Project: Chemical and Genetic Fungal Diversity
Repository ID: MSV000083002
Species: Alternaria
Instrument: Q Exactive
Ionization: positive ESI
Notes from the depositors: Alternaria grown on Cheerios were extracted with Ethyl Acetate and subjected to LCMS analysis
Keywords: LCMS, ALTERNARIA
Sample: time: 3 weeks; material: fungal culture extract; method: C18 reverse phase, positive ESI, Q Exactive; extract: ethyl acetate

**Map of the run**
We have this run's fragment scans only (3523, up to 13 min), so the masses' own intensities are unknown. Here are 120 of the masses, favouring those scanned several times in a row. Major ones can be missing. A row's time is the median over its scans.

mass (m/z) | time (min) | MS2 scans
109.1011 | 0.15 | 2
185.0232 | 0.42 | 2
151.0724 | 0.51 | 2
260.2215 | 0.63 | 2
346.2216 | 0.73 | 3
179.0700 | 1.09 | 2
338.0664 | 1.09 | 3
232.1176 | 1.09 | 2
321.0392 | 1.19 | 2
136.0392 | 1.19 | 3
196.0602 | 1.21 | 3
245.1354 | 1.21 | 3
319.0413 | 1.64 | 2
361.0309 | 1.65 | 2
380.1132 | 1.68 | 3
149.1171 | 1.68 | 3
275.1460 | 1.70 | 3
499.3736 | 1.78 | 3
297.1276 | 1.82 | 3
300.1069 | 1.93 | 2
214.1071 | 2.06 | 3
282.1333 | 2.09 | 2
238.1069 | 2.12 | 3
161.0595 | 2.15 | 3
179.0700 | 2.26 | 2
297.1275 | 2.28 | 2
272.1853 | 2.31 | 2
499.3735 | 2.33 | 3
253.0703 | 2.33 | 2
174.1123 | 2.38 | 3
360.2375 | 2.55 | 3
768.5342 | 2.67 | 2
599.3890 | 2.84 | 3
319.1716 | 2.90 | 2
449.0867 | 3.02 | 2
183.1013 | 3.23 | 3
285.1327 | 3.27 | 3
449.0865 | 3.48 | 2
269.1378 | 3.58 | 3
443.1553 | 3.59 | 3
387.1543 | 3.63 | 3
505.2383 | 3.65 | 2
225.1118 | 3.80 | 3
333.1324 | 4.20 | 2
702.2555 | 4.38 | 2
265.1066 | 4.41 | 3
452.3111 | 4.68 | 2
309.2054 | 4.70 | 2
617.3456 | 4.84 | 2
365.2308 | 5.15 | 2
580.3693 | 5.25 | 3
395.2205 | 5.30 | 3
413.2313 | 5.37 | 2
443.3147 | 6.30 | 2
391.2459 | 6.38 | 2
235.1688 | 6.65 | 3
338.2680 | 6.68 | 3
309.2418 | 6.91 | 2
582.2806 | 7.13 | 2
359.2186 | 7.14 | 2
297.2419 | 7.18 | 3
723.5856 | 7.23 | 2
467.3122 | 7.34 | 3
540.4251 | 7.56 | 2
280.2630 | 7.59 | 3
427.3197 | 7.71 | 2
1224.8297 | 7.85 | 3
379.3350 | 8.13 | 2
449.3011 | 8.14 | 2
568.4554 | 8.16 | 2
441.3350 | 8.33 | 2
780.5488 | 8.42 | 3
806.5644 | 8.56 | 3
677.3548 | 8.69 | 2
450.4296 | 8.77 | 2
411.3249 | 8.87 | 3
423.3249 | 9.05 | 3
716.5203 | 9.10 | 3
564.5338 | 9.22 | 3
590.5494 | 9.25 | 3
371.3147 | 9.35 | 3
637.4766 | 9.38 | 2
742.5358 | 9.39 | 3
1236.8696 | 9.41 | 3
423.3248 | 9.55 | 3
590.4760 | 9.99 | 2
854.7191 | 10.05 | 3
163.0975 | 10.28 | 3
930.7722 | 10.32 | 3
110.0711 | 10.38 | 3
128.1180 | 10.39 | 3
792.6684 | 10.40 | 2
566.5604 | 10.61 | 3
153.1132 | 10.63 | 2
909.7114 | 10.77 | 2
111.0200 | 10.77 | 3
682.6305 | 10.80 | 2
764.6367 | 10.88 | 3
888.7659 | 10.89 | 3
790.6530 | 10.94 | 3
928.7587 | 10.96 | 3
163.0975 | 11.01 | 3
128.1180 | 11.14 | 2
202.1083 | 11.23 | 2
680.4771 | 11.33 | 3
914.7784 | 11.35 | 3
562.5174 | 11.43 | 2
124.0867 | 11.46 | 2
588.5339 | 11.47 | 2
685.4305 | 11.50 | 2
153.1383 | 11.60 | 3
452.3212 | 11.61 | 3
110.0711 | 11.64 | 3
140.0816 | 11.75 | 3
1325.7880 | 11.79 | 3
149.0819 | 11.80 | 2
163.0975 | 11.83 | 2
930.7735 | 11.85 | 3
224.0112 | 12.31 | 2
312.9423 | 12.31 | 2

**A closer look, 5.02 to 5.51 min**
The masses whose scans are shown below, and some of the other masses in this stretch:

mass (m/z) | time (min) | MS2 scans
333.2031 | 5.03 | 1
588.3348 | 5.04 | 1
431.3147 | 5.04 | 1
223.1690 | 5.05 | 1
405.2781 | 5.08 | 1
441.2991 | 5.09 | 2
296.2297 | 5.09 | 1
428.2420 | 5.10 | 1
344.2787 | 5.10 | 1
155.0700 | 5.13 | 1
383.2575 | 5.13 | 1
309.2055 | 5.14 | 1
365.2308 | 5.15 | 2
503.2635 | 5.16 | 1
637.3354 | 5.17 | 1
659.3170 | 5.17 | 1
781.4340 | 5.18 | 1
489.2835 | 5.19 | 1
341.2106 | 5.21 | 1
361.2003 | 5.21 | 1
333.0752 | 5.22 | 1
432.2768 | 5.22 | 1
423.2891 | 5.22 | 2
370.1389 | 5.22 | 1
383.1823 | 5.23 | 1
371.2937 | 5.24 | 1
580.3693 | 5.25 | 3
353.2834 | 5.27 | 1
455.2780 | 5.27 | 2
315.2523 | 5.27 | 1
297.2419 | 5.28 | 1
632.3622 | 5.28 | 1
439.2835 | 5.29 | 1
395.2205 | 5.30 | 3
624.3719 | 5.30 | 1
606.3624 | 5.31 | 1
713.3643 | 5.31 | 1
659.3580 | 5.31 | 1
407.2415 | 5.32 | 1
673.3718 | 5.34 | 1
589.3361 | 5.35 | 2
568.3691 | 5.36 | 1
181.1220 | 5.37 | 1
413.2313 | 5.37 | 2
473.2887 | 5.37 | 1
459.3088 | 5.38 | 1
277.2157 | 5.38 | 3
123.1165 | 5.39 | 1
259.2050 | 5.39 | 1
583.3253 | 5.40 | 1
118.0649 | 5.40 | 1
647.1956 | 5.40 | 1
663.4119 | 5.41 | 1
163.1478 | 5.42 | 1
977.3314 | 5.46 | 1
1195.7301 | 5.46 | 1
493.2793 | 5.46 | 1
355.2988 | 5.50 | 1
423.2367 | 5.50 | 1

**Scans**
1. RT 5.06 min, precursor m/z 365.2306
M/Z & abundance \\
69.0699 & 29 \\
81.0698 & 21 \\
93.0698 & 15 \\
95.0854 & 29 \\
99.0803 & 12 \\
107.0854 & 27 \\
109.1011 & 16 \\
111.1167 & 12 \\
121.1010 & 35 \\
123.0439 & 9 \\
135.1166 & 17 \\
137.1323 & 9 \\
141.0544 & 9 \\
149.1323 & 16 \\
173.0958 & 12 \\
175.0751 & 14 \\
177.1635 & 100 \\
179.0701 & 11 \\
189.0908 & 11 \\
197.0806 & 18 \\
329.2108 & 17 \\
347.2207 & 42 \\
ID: Ion formula C21H33O5+; adduct and structure open. (p = 1.00).
Assigned peaks:
69.0699: C5H9+
81.0698: C6H9+
93.0698: C7H9+
95.0854: C7H11+
99.0803: C6H11O+
107.0854: C8H11+
109.1011: C8H13+
111.1167: C8H15+
121.1010: C9H13+
123.0439: C7H7O2+
135.1166: C10H15+
137.1323: C10H17+
141.0544: C7H9O3+
149.1323: C11H17+
173.0958: C12H13O+
175.0751: C11H11O2+
177.1635: C13H21+
179.0701: C10H11O3+
189.0908: C12H13O2+
197.0806: C10H13O4+
329.2108: C21H29O3+
347.2207: C21H31O4+

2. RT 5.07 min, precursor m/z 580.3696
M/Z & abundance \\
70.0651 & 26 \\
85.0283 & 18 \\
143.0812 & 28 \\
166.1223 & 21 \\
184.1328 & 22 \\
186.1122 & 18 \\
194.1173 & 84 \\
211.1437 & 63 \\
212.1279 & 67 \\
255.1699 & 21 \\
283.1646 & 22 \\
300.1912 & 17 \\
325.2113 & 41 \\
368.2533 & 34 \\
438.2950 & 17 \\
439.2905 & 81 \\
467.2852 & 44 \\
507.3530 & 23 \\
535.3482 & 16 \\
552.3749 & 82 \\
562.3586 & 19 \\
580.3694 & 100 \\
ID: Likely formula C29H49N5O7 ([M+H]+, ion C29H50N5O7+). (p = 1.00).
Assigned peaks:
70.0651: C4H8N+
85.0283: C4H5O2+
143.0812: C6H11N2O2+
166.1223: C10H16NO+
184.1328: C10H18NO2+
186.1122: C9H16NO3+
194.1173: C11H16NO2+
211.1437: C11H19N2O2+
212.1279: C11H18NO3+
255.1699: C13H23N2O3+
283.1646: C14H23N2O4+
300.1912: C14H26N3O4+
325.2113: C17H29N2O4+
368.2533: C19H34N3O4+
438.2950: C23H40N3O5+
439.2905: C22H39N4O5+
467.2852: C23H39N4O6+
507.3530: C27H47N4O5+
535.3482: C28H47N4O6+
552.3749: C28H50N5O6+
562.3586: C29H48N5O6+
580.3694: C29H50N5O7+ (precursor)

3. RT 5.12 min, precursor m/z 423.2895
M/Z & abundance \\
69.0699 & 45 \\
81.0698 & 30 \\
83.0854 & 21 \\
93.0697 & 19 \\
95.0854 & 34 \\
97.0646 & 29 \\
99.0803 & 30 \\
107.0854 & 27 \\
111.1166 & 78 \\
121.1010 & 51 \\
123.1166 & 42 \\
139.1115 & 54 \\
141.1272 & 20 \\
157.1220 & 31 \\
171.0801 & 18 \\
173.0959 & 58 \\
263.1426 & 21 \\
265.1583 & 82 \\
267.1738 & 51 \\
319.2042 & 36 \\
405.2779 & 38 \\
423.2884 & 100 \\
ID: Ion formula probably C28H39O3+. (p = 0.52).
Assigned peaks:
69.0699: C5H9+
81.0698: C6H9+
83.0854: C6H11+
93.0697: C7H9+
95.0854: C7H11+
97.0646: C6H9O+
99.0803: C6H11O+
107.0854: C8H11+
111.1166: C8H15+
121.1010: C9H13+
123.1166: C9H15+
139.1115: C9H15O+
141.1272: C9H17O+
157.1220: C9H17O2+
171.0801: C12H11O+
173.0959: C12H13O+
263.1426: C19H19O+
265.1583: C19H21O+
267.1738: C19H23O+
319.2042: C23H27O+
405.2779: C28H37O2+
423.2884: C28H39O3+ (precursor)

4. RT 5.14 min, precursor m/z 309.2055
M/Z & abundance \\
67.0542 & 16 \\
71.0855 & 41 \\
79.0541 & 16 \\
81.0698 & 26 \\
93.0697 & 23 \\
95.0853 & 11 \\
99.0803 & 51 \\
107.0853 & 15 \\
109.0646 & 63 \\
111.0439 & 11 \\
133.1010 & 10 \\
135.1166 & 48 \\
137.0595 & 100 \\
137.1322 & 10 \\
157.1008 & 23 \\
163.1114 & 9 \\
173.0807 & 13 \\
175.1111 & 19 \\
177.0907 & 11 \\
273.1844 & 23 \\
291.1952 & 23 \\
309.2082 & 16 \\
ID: Ion formula C18H29O4+; adduct and structure open. (p = 1.00).
Assigned peaks:
67.0542: C5H7+
71.0855: C5H11+
79.0541: C6H7+
81.0698: C6H9+
93.0697: C7H9+
95.0853: C7H11+
99.0803: C6H11O+
107.0853: C8H11+
109.0646: C7H9O+
111.0439: C6H7O2+
133.1010: C10H13+
135.1166: C10H15+
137.0595: C8H9O2+
137.1322: C10H17+
157.1008: C12H13+
163.1114: C11H15O+
173.0807: C8H13O4+
175.1111: C12H15O+
177.0907: C11H13O2+
273.1844: C18H25O2+
291.1952: C18H27O3+
309.2082: C18H29O4+ (precursor)

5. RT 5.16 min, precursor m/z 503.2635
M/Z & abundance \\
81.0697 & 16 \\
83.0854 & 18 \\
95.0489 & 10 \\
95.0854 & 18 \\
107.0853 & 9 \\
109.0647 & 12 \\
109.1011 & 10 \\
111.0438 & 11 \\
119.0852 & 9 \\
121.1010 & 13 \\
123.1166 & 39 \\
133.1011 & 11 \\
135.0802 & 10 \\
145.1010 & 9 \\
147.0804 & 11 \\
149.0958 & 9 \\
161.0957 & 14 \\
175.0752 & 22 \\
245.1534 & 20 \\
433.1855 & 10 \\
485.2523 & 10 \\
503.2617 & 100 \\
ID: Ion formula probably C28H39O8+. (p = 0.77).
Assigned peaks:
81.0697: C6H9+
83.0854: C6H11+
95.0489: C6H7O+
95.0854: C7H11+
107.0853: C8H11+
109.0647: C7H9O+
109.1011: C8H13+
111.0438: C6H7O2+
119.0852: C9H11+
121.1010: C9H13+
123.1166: C9H15+
133.1011: C10H13+
135.0802: C9H11O+
145.1010: C11H13+
147.0804: C10H11O+
149.0958: C10H13O+
161.0957: C11H13O+
175.0752: C11H11O2+
245.1534: C16H21O2+
433.1855: C23H29O8+
485.2523: C28H37O7+
503.2617: C28H39O8+ (precursor)

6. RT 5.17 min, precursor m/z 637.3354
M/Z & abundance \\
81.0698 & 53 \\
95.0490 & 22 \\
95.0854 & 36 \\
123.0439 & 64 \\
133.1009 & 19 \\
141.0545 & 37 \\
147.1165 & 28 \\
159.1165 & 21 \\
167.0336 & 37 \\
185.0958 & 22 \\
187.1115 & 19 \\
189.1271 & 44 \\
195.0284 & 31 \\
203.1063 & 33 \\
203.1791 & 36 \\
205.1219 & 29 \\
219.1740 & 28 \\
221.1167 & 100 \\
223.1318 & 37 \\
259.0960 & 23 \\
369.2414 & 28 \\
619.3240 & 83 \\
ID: C37H49O9+ fits the precursor's mass; [M+H]+ of C37H48O9. Structure not assigned.
Assigned peaks:
81.0698: C6H9+
95.0490: C6H7O+
95.0854: C7H11+
123.0439: C7H7O2+
133.1009: C10H13+
141.0545: C7H9O3+
147.1165: C11H15+
159.1165: C12H15+
167.0336: C8H7O4+
185.0958: C13H13O+
187.1115: C13H15O+
189.1271: C13H17O+
195.0284: C9H7O5+
203.1063: C13H15O2+
203.1791: C15H23+
205.1219: C13H17O2+
219.1740: C15H23O+
221.1167: C13H17O3+
223.1318: C13H19O3+
259.0960: C15H15O4+
369.2414: C24H33O3+
619.3240: C37H47O8+

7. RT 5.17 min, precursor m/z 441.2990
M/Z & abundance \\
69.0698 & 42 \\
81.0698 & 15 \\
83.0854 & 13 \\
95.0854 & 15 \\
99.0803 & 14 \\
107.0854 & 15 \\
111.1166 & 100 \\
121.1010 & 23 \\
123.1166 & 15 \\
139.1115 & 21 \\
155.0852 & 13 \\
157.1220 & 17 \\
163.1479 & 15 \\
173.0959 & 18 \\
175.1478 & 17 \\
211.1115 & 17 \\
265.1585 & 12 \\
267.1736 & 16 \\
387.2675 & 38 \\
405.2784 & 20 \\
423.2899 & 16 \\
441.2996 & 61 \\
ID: Ion formula C28H41O4+; adduct and structure open. (p = 0.93).
Assigned peaks:
69.0698: C5H9+
81.0698: C6H9+
83.0854: C6H11+
95.0854: C7H11+
99.0803: C6H11O+
107.0854: C8H11+
111.1166: C8H15+
121.1010: C9H13+
123.1166: C9H15+
139.1115: C9H15O+
155.0852: C12H11+
157.1220: C9H17O2+
163.1479: C12H19+
173.0959: C12H13O+
175.1478: C13H19+
211.1115: C15H15O+
265.1585: C19H21O+
267.1736: C19H23O+
387.2675: C28H35O+
405.2784: C28H37O2+
423.2899: C28H39O3+
441.2996: C28H41O4+ (precursor)

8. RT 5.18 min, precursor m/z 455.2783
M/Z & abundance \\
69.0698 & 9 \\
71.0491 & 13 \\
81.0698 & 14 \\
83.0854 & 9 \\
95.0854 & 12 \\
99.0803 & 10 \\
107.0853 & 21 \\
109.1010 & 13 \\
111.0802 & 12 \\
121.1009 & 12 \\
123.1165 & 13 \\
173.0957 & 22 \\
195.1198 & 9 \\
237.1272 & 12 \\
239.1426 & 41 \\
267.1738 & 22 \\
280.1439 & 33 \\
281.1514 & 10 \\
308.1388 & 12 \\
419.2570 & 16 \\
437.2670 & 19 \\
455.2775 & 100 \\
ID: Ion formula C28H39O5+; adduct and structure open. (p = 0.96).
Assigned peaks:
69.0698: C5H9+
71.0491: C4H7O+
81.0698: C6H9+
83.0854: C6H11+
95.0854: C7H11+
99.0803: C6H11O+
107.0853: C8H11+
109.1010: C8H13+
111.0802: C7H11O+
121.1009: C9H13+
123.1165: C9H15+
173.0957: C12H13O+
237.1272: C17H17O+
239.1426: C17H19O+
267.1738: C19H23O+
419.2570: C28H35O3+
437.2670: C28H37O4+
455.2775: C28H39O5+ (precursor)

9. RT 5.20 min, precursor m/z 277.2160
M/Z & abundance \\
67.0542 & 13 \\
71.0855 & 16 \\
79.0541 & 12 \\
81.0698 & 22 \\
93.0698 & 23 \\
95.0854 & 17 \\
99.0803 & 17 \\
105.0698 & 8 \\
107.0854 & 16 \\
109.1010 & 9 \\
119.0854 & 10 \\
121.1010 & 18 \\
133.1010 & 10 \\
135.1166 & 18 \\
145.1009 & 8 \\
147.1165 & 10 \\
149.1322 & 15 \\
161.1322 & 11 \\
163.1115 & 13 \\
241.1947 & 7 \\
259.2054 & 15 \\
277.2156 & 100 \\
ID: C18H28O2, seen as [M+H]+: FA 18:4.
Assigned peaks:
67.0542: C5H7+
71.0855: C5H11+
79.0541: C6H7+
81.0698: C6H9+
93.0698: C7H9+
95.0854: C7H11+
99.0803: C6H11O+
105.0698: C8H9+
107.0854: C8H11+
109.1010: C8H13+
119.0854: C9H11+
121.1010: C9H13+
133.1010: C10H13+
135.1166: C10H15+
145.1009: C11H13+
147.1165: C11H15+
149.1322: C11H17+
161.1322: C12H17+
163.1115: C11H15O+
241.1947: C18H25+
259.2054: C18H27O+
277.2156: C18H29O2+ (precursor)

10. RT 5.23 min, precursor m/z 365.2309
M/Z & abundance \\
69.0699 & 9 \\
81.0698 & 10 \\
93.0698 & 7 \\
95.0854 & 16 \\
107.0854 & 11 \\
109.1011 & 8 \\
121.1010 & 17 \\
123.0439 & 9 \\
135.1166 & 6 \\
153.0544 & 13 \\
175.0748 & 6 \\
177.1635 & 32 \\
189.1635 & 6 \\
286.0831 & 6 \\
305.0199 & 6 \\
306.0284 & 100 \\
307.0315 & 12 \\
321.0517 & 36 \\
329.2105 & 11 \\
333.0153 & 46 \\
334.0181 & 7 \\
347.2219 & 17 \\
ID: Ion formula probably C21H33O5+. Some main peaks are unassigned, so the spectrum may be mixed.

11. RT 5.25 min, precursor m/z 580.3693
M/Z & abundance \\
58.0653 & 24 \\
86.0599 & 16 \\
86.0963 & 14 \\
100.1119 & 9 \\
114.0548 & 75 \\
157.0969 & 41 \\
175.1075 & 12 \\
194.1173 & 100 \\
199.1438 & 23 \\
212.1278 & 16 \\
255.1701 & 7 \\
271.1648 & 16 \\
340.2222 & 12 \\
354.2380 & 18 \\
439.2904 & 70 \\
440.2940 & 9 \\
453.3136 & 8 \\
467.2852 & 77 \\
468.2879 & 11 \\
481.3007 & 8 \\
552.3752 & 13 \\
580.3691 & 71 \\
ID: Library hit: destruxin B2; C29H49N5O7; [M+H]+; CC1C(=O)NCCC(=O)OC(CC(C)C)C(=O)N2CCCC2C(=O)NC(C(C)C)C(=O)N(C)C(C(C)C)C(=O)N1C. Isomers are not excluded.
Assigned peaks:
58.0653: C3H8N+
86.0599: C4H8NO+
86.0963: C5H12N+
114.0548: C5H8NO2+
157.0969: C7H13N2O2+
175.1075: C7H15N2O3+
194.1173: C11H16NO2+
199.1438: C10H19N2O2+
212.1278: C11H18NO3+
255.1701: C13H23N2O3+
271.1648: C13H23N2O4+
340.2222: C17H30N3O4+
354.2380: C18H32N3O4+
439.2904: C22H39N4O5+
467.2852: C23H39N4O6+
481.3007: C24H41N4O6+
580.3691: C29H50N5O7+ (precursor)

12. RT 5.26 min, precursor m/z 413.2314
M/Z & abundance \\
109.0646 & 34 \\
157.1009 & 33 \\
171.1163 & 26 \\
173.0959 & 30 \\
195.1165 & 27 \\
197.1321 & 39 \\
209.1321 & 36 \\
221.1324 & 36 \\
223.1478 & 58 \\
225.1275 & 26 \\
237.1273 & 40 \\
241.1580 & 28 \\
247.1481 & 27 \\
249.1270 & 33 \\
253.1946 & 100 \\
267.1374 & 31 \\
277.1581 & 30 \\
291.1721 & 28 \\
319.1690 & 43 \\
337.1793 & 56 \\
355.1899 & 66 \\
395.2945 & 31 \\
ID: Ion formula C25H33O5+; adduct and structure open. (p = 0.98).
Assigned peaks:
109.0646: C7H9O+
157.1009: C12H13+
171.1163: C13H15+
173.0959: C12H13O+
195.1165: C15H15+
197.1321: C15H17+
209.1321: C16H17+
221.1324: C17H17+
223.1478: C17H19+
225.1275: C16H17O+
237.1273: C17H17O+
241.1580: C17H21O+
247.1481: C19H19+
249.1270: C18H17O+
253.1946: C19H25+
267.1374: C18H19O2+
277.1581: C20H21O+
319.1690: C22H23O2+
337.1793: C22H25O3+
355.1899: C22H27O4+

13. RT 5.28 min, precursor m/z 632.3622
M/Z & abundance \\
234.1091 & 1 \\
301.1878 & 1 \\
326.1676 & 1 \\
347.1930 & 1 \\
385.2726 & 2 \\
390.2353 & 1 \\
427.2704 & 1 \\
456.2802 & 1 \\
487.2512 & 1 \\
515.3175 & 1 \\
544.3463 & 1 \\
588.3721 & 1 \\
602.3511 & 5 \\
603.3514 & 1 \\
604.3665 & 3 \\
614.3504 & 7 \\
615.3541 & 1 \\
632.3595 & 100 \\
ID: Likely formula C30H51N5O8 ([M+Na]+, ion C30H51N5NaO8+). (p = 0.96).
Assigned peaks:
234.1091: C11H17NNaO3+
301.1878: C16H26N2NaO2+
385.2726: C25H37O3+
456.2802: C21H38N5O6+
487.2512: C23H36N4NaO6+
544.3463: C27H47N5NaO5+
588.3721: C29H51N5NaO6+
602.3511: C29H49N5NaO7+
604.3665: C29H51N5NaO7+
614.3504: C30H49N5NaO7+
632.3595: C30H51N5NaO8+ (precursor)

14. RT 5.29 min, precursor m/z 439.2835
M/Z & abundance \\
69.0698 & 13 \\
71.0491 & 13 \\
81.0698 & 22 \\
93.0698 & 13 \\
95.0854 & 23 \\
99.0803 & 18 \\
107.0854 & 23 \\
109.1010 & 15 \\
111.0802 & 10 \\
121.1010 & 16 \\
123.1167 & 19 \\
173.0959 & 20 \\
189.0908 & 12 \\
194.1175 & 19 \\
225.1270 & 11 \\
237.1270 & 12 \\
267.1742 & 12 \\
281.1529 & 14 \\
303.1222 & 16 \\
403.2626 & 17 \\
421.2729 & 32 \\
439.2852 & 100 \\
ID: Ion formula C28H39O4+; adduct and structure open. (p = 0.98).
Assigned peaks:
69.0698: C5H9+
71.0491: C4H7O+
81.0698: C6H9+
93.0698: C7H9+
95.0854: C7H11+
99.0803: C6H11O+
107.0854: C8H11+
109.1010: C8H13+
111.0802: C7H11O+
121.1010: C9H13+
123.1167: C9H15+
173.0959: C12H13O+
189.0908: C12H13O2+
225.1270: C16H17O+
237.1270: C17H17O+
267.1742: C19H23O+
281.1529: C19H21O2+
403.2626: C28H35O2+
421.2729: C28H37O3+
439.2852: C28H39O4+ (precursor)

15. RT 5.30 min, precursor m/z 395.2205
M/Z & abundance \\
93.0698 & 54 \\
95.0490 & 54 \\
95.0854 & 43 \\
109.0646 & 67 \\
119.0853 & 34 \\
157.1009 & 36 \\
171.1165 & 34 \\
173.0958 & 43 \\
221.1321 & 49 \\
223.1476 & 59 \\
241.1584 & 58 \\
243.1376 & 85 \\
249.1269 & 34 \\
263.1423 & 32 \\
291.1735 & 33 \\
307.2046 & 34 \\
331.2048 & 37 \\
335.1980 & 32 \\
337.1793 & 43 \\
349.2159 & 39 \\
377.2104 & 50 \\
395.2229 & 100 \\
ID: Ion formula C25H31O4+; adduct and structure open. (p = 1.00).
Assigned peaks:
93.0698: C7H9+
95.0490: C6H7O+
95.0854: C7H11+
109.0646: C7H9O+
119.0853: C9H11+
157.1009: C12H13+
171.1165: C13H15+
173.0958: C12H13O+
221.1321: C17H17+
223.1476: C17H19+
241.1584: C17H21O+
243.1376: C16H19O2+
249.1269: C18H17O+
263.1423: C19H19O+
291.1735: C21H23O+
307.2046: C22H27O+
331.2048: C24H27O+
337.1793: C22H25O3+
349.2159: C24H29O2+
377.2104: C25H29O3+
395.2229: C25H31O4+ (precursor)

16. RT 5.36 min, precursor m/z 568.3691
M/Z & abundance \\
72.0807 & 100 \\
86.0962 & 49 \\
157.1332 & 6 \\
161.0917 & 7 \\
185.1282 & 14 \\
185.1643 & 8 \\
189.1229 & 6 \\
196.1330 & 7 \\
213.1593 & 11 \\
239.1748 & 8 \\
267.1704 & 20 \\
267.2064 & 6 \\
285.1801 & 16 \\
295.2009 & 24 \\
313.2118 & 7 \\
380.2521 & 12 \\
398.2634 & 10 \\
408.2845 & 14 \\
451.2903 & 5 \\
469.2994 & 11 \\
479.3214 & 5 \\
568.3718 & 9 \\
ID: Tentatively CCCCC1CC(=O)NCC(=O)NC(C(C)C)C(=O)NC(CC(C)C)C(=O)NC(C)C(=O)NC(C(C)C)C(=O)O1 or a related isomer (C28H49N5O7, [M+H]+). (p = 0.51).
Assigned peaks:
72.0807: C4H10N+
86.0962: C5H12N+
157.1332: C8H17N2O+
161.0917: C6H13N2O3+
185.1282: C9H17N2O2+
185.1643: C10H21N2O+
189.1229: C8H17N2O3+
196.1330: C11H18NO2+
213.1593: C11H21N2O2+
239.1748: C13H23N2O2+
267.1704: C14H23N2O3+
267.2064: C15H27N2O2+
285.1801: C14H25N2O4+
295.2009: C16H27N2O3+
313.2118: C16H29N2O4+
398.2634: C20H36N3O5+
408.2845: C22H38N3O4+
451.2903: C23H39N4O5+
479.3214: C25H43N4O5+
568.3718: C28H50N5O7+ (precursor)

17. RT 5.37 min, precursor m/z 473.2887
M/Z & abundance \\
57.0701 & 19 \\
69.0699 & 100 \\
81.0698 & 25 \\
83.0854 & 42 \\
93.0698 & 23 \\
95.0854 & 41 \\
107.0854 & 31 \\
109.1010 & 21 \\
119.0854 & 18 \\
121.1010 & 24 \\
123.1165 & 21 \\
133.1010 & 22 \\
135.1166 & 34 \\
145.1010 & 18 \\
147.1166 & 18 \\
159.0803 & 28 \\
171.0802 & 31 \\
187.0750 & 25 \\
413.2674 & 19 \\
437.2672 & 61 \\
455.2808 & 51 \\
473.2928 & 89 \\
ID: Losses from the precursor: 2 H2O to 437.2672, C2H4O2 to 413.2674. Low-mass fragments fit 147.1166 C11H15+, 145.1010 C11H13+, 135.1166 C10H15+, 133.1010 C10H13+, 123.1165 C9H15+, 121.1010 C9H13+, 119.0854 C9H11+, 109.1010 C8H13+, 107.0854 C8H11+, 95.0854 C7H11+, 93.0698 C7H9+, 83.0854 C6H11+, 81.0698 C6H9+, 69.0699 C5H9+, 57.0701 C4H9+.

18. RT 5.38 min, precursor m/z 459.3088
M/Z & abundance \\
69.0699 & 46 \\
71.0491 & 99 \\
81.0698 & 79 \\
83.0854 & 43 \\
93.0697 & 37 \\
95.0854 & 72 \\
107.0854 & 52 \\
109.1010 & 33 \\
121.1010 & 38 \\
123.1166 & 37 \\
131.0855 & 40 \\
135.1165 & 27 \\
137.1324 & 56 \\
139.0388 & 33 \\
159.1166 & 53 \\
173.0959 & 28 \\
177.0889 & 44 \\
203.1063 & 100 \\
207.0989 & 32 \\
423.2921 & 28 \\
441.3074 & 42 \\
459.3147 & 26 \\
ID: Ion formula C28H43O5+; adduct and structure open. This scan alone may not settle the call. (p = 0.95).
Assigned peaks:
69.0699: C5H9+
71.0491: C4H7O+
81.0698: C6H9+
83.0854: C6H11+
93.0697: C7H9+
95.0854: C7H11+
107.0854: C8H11+
109.1010: C8H13+
121.1010: C9H13+
123.1166: C9H15+
131.0855: C10H11+
135.1165: C10H15+
137.1324: C10H17+
139.0388: C7H7O3+
159.1166: C12H15+
173.0959: C12H13O+
203.1063: C13H15O2+
459.3147: C28H43O5+ (precursor)

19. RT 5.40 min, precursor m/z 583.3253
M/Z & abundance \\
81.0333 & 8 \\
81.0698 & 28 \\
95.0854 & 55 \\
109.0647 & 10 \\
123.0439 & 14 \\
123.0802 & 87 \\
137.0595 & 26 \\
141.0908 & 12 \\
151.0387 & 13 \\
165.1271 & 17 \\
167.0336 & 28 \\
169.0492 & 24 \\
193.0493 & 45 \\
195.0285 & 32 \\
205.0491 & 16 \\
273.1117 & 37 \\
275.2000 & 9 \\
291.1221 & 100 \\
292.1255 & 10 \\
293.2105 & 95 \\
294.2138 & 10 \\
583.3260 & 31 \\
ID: Ion formula C34H47O8+; adduct and structure open. (p = 0.94).
Assigned peaks:
81.0333: C5H5O+
81.0698: C6H9+
95.0854: C7H11+
109.0647: C7H9O+
123.0439: C7H7O2+
123.0802: C8H11O+
137.0595: C8H9O2+
141.0908: C8H13O2+
151.0387: C8H7O3+
165.1271: C11H17O+
167.0336: C8H7O4+
169.0492: C8H9O4+
193.0493: C10H9O4+
195.0285: C9H7O5+
205.0491: C11H9O4+
273.1117: C16H17O4+
275.2000: C18H27O2+
291.1221: C16H19O5+
293.2105: C18H29O3+
583.3260: C34H47O8+ (precursor)

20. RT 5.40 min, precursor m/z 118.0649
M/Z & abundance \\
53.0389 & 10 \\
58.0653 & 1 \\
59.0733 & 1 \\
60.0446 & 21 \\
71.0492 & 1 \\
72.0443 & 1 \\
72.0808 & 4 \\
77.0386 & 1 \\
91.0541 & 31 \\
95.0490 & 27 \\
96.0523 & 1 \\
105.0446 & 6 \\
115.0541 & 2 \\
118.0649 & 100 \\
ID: Ion formula C8H8N+; adduct and structure open.

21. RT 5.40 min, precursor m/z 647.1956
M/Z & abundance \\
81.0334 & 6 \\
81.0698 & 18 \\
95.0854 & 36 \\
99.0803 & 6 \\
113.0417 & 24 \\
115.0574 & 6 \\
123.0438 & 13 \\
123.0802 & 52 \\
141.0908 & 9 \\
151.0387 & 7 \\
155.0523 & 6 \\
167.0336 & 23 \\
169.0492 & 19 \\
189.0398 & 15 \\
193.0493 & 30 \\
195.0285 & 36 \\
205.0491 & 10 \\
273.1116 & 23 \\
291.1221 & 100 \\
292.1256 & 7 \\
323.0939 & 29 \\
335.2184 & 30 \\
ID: Low-mass fragments fit 169.0492 C8H9O4+, 141.0908 C8H13O2+, 123.0802 C8H11O+, 123.0438 C7H7O2+, 99.0803 C6H11O+, 95.0854 C7H11+, 81.0698 C6H9+, 81.0334 C5H5O+.

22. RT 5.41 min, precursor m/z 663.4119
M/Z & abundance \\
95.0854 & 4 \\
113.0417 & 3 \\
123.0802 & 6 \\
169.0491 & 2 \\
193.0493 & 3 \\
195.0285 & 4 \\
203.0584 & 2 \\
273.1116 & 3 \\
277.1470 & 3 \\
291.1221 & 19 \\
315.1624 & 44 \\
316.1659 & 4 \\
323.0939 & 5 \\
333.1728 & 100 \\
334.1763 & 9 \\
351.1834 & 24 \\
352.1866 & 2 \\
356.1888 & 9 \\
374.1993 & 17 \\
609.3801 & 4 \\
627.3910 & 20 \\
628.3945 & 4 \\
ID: Losses from the precursor: 2 H2O to 627.3910. Low-mass fragments fit 123.0802 C8H11O+.

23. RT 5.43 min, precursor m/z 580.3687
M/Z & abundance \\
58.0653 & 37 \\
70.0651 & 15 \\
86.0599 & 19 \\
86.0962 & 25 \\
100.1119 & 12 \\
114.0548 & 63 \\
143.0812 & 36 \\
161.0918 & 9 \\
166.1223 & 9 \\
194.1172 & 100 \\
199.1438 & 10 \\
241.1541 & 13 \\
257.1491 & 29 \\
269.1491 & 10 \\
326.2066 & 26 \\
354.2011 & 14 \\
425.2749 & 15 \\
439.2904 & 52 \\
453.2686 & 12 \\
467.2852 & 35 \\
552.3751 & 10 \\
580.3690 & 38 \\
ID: Tentatively CCC(C)C1NC(=O)C2CCCN2C(=O)C(C(C)C)OC(=O)CCNC(=O)C(C)N(C)C(=O)C(C(C)C)N(C)C1=O or a related isomer (C29H49N5O7, [M+H]+). (p = 0.51).
Assigned peaks:
58.0653: C3H8N+
70.0651: C4H8N+
86.0599: C4H8NO+
86.0962: C5H12N+
100.1119: C6H14N+
114.0548: C5H8NO2+
143.0812: C6H11N2O2+
161.0918: C6H13N2O3+
166.1223: C10H16NO+
194.1172: C11H16NO2+
199.1438: C10H19N2O2+
241.1541: C12H21N2O3+
257.1491: C12H21N2O4+
269.1491: C13H21N2O4+
326.2066: C16H28N3O4+
354.2011: C17H28N3O5+
425.2749: C21H37N4O5+
439.2904: C22H39N4O5+
453.2686: C22H37N4O6+
467.2852: C23H39N4O6+
552.3751: C28H50N5O6+
580.3690: C29H50N5O7+ (precursor)

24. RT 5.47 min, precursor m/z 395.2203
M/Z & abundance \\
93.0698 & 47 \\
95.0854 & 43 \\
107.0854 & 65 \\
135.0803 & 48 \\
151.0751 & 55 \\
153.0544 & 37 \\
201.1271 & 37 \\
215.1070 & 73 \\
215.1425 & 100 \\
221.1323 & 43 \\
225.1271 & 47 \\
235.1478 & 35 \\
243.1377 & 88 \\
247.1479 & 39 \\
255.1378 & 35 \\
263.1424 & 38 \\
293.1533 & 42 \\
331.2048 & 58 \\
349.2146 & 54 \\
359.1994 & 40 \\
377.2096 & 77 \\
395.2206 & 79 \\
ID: Likely formula C25H30O4 ([M+H]+, ion C25H31O4+). (p = 0.75).
Assigned peaks:
93.0698: C7H9+
95.0854: C7H11+
107.0854: C8H11+
135.0803: C9H11O+
151.0751: C9H11O2+
153.0544: C8H9O3+
201.1271: C14H17O+
215.1070: C14H15O2+
215.1425: C15H19O+
221.1323: C17H17+
225.1271: C16H17O+
235.1478: C18H19+
243.1377: C16H19O2+
247.1479: C19H19+
255.1378: C17H19O2+
263.1424: C19H19O+
293.1533: C20H21O2+
331.2048: C24H27O+
349.2146: C24H29O2+
359.1994: C25H27O2+
377.2096: C25H29O3+
395.2206: C25H31O4+ (precursor)

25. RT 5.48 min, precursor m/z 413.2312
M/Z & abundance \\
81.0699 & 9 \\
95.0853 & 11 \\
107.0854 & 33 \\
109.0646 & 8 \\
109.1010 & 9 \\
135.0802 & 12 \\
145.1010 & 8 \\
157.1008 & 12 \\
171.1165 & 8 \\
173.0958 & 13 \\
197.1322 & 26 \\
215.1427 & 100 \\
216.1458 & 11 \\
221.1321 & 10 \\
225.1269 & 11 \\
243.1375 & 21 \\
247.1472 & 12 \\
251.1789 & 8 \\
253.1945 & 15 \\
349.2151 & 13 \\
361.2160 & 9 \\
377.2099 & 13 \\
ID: Ion formula C25H33O5+; adduct and structure open. (p = 0.99).
Assigned peaks:
81.0699: C6H9+
95.0853: C7H11+
107.0854: C8H11+
109.0646: C7H9O+
109.1010: C8H13+
135.0802: C9H11O+
145.1010: C11H13+
157.1008: C12H13+
171.1165: C13H15+
173.0958: C12H13O+
197.1322: C15H17+
215.1427: C15H19O+
221.1321: C17H17+
225.1269: C16H17O+
243.1375: C16H19O2+
247.1472: C19H19+
251.1789: C19H23+
253.1945: C19H25+
349.2151: C24H29O2+
377.2099: C25H29O3+

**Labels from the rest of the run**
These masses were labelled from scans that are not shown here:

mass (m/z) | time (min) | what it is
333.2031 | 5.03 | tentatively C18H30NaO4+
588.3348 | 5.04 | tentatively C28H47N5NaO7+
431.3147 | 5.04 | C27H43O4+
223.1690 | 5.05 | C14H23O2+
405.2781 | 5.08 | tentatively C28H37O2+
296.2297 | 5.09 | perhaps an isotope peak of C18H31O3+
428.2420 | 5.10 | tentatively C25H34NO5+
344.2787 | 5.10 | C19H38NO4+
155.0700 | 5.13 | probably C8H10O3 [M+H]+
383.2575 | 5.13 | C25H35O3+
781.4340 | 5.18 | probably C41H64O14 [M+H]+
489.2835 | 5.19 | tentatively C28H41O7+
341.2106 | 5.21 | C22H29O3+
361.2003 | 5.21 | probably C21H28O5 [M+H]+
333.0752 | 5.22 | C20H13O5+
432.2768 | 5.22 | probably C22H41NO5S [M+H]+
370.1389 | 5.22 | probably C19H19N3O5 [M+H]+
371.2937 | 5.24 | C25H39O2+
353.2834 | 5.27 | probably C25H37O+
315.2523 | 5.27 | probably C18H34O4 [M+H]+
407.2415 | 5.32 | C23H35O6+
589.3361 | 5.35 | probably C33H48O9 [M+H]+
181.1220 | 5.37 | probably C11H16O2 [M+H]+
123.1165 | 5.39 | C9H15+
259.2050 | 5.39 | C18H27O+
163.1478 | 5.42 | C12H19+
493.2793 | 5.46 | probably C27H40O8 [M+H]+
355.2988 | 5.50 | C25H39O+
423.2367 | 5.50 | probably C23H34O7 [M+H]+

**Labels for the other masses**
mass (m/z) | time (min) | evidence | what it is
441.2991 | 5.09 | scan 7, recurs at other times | C28H41O4+ (perhaps background, or a peak's tail)
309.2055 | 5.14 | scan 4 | C18H29O4+
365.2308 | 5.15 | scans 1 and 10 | C21H33O5+
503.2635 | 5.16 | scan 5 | tentatively C28H39O8+
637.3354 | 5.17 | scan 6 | probably C37H48O9 [M+H]+
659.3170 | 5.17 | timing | probably [M+Na]+ of the molecule that gives 637.3354 (C37H48O9)
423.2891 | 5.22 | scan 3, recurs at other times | tentatively C28H39O3+ (perhaps background, or a peak's tail)
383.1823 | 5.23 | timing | probably [M+Na]+ of the molecule that gives 361.2003 (C21H28O5)
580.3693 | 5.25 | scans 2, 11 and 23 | putatively destruxin B2, C29H49N5O7 [M+H]+
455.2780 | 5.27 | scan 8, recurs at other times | C28H39O5+ (perhaps background, or a peak's tail)
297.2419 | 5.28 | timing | probably [M+H-H2O]+ of the molecule that gives 315.2523 (C18H34O4)
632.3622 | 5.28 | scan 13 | probably C30H51N5O8 [M+Na]+
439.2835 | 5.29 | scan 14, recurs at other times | C28H39O4+ (perhaps background, or a peak's tail)
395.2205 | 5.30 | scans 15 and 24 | probably C25H30O4 [M+H]+
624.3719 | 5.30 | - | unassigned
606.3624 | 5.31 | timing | probably [M+NH4]+ of the molecule that gives 589.3361 (C33H48O9)
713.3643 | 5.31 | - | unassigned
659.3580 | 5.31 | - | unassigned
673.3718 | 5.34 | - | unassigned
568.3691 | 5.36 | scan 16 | tentatively CCCCC1CC(=O)NCC(=O)NC(C(C)C)C(=O)NC(CC(C)C)C(=O)NC(C)C(=O)NC(C(C)C)C(=O)O1 or an isomer, C28H49N5O7 [M+H]+
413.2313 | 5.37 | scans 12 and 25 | C25H33O5+
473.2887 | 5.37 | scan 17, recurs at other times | unassigned (perhaps background, or a peak's tail)
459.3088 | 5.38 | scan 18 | probably C28H43O5+
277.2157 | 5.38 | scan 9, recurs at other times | putatively FA 18:4, C18H28O2 [M+H]+ (perhaps background, or a peak's tail)
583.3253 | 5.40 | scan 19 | C34H47O8+
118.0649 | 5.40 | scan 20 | probably C8H8N+
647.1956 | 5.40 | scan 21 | unassigned
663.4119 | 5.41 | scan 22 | unassigned
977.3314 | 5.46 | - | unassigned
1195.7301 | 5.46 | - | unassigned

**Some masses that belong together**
- At 5.17 min, 2 masses probably come from one molecule, C37H48O9: 637.3354 [M+H]+ and 659.3170 [M+Na]+.
- At 5.21 min, 2 masses probably come from one molecule, C21H28O5: 361.2003 [M+H]+ and 383.1823 [M+Na]+.
- At 5.27 min, 2 masses probably come from one molecule, C18H34O4: 315.2523 [M+H]+ and 297.2419 [M+H-H2O]+.
- At 5.35 min, 2 masses probably come from one molecule, C33H48O9: 589.3361 [M+H]+ and 606.3624 [M+NH4]+.